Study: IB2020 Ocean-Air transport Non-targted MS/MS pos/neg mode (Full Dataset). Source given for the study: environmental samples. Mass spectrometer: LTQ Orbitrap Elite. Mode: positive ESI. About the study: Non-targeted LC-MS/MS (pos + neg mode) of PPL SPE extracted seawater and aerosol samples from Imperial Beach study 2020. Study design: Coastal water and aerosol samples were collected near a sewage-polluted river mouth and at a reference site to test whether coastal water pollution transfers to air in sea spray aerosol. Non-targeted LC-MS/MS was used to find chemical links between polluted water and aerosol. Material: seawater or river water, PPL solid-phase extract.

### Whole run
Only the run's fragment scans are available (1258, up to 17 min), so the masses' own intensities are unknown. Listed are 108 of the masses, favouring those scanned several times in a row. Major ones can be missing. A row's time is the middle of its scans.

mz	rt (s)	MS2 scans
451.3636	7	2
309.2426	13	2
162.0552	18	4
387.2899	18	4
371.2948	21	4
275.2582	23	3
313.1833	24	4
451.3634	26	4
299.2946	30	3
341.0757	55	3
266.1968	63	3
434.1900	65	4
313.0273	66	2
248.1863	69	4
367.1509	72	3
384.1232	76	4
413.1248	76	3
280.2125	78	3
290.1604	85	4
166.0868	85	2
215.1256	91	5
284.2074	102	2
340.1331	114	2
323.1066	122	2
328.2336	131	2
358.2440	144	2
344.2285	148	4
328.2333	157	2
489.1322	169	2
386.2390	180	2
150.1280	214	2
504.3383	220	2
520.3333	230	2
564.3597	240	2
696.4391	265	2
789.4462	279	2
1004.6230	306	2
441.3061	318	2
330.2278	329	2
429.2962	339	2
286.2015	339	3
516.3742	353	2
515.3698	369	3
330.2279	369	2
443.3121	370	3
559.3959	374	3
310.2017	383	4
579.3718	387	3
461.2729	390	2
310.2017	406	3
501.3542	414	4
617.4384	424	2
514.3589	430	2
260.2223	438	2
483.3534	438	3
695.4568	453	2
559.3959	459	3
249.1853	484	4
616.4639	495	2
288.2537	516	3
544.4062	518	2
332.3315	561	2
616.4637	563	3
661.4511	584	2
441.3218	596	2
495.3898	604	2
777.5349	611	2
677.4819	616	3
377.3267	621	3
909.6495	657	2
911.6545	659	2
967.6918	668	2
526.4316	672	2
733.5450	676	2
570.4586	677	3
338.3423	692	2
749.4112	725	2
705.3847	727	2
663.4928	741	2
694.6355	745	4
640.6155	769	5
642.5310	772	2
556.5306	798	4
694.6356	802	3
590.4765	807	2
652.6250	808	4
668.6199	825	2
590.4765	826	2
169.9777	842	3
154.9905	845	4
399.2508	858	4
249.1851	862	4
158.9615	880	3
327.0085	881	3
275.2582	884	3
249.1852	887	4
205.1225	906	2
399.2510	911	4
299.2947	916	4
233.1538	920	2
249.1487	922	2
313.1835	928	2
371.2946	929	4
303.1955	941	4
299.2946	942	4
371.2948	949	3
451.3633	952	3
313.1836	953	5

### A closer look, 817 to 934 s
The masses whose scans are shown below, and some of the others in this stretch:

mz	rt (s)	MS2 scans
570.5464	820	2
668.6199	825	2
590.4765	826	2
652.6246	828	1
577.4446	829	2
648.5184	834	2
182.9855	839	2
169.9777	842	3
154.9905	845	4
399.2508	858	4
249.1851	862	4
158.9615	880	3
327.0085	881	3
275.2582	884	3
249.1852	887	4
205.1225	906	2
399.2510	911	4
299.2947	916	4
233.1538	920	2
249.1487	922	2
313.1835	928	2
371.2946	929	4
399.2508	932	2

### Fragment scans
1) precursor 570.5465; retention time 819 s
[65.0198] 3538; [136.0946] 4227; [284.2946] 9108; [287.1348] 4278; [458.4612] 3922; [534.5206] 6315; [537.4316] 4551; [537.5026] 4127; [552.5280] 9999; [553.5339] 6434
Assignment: Ion formula C35H72NO4+; adduct and structure open.

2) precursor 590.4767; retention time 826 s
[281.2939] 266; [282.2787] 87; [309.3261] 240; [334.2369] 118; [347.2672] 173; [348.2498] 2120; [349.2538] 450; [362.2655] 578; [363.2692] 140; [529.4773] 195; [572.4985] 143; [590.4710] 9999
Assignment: Best ion formula, uncertain: C34H65NNaO5+. A better scan would help confirm this.
Annotated peaks: 590.4710 precursor; 362.2655 C20H37NNaO3+; 348.2498 C19H35NNaO3+; 282.2787 C18H36NO+
Chance of each structure for C34H65NO5 [M+Na]+: 0.28 CC(C)CCCCCCCCCCCC(=O)OC(CCCCCCCCCCCC(C)C)CC(=O)NCC(=O)O; 0.72 other

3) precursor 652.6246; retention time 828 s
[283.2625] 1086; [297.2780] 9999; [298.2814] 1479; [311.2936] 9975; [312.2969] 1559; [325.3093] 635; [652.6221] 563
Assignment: Best ion formula, uncertain: C41H82NO4+.
Annotated peaks: 652.6221 precursor; 325.3093 C21H41O2+; 311.2936 C20H39O2+; 297.2780 C19H37O2+; 283.2625 C18H35O2+

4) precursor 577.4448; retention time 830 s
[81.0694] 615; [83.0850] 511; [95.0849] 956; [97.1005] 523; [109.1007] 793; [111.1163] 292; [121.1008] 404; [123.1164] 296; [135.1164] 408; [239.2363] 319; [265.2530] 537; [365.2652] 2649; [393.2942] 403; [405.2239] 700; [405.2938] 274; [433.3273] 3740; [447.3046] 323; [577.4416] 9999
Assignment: Best ion formula, uncertain: C33H62NaO6+.
Annotated peaks: 577.4416 precursor; 447.3046 C25H44NaO5+; 433.3273 C25H46NaO4+; 365.2652 C20H38NaO4+; 239.2363 C16H31O+; 135.1164 C10H15+; 123.1164 C9H15+; 121.1008 C9H13+; 111.1163 C8H15+; 109.1007 C8H13+; 97.1005 C7H13+; 95.0849 C7H11+; 83.0850 C6H11+; 81.0694 C6H9+

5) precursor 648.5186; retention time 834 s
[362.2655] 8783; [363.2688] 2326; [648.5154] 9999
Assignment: Best ion formula, uncertain: C37H71NNaO6+.
Annotated peaks: 648.5154 precursor; 362.2655 C20H37NNaO3+

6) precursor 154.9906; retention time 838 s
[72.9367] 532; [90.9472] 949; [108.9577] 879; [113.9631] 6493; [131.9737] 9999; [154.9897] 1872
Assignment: Likely inorganic or metal-containing ion.

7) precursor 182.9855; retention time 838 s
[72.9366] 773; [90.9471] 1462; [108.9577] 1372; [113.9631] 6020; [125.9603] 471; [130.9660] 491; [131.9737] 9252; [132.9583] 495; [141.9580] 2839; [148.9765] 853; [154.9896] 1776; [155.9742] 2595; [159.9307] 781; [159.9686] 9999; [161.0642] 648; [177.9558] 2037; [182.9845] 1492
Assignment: Likely inorganic or metal-containing ion.

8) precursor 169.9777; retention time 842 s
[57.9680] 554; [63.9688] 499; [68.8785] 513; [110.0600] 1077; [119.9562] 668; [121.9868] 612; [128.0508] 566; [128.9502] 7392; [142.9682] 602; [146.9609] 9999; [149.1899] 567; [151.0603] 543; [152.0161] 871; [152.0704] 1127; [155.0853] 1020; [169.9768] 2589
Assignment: Likely inorganic or metal-containing ion.

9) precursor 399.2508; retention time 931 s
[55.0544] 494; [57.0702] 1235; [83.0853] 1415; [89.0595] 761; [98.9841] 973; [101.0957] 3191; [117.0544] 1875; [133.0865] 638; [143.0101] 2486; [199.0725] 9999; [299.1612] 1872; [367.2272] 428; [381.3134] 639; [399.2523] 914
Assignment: Tentatively Tri(butoxyethyl)phosphate, CCCCOCCOP(=O)(OCCOCCCC)OCCOCCCC (C18H39O7P, [M+H]+). Likely class: Organic phosphoric acids and derivatives.
Annotated peaks: 399.2523 precursor; 299.1612 C12H28O6P+; 199.0725 C6H16O5P+; 143.0101 C2H8O5P+; 117.0544 C5H9O3+; 101.0957 C6H13O+; 98.9841 H4O4P+; 89.0595 C4H9O2+; 83.0853 C6H11+; 57.0702 C4H9+; 55.0544 C4H7+
Chance of each structure for C18H39O7P [M+H]+: 0.65 Tri(butoxyethyl)phosphate, CCCCOCCOP(=O)(OCCOCCCC)OCCOCCCC; 0.06 tris[2-(2-methylpropoxy)ethyl] phosphate, CC(C)COCCOP(=O)(OCCOCC(C)C)OCCOCC(C)C; 0.03 tris(2-butan-2-yloxyethyl) phosphate, CCC(C)OCCOP(=O)(OCCOC(C)CC)OCCOC(C)CC; 0.03 tris(3-hydroxyhexyl) phosphate, CCCC(O)CCOP(=O)(OCCC(O)CCC)OCCC(O)CCC; 0.23 other

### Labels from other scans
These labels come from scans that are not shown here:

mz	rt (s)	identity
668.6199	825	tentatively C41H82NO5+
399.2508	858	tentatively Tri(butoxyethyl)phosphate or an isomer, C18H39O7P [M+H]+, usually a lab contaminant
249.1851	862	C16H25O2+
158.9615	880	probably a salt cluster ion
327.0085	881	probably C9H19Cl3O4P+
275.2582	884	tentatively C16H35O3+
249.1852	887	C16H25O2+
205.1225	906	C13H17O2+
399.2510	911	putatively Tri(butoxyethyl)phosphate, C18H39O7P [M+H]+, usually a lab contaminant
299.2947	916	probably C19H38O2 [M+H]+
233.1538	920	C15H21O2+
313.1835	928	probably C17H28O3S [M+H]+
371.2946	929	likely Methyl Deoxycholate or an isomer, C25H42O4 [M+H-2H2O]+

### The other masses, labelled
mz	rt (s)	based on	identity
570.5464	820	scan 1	probably C35H72NO4+
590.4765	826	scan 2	tentatively C34H65NNaO5+
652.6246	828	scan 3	tentatively C41H82NO4+
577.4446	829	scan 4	tentatively C33H62NaO6+
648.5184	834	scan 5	tentatively C37H71NNaO6+
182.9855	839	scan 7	probably an inorganic or metal-containing ion
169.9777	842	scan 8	probably an inorganic or metal-containing ion
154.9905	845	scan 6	probably an inorganic or metal-containing ion
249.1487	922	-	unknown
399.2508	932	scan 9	tentatively Tri(butoxyethyl)phosphate, C18H39O7P [M+H]+, usually a lab contaminant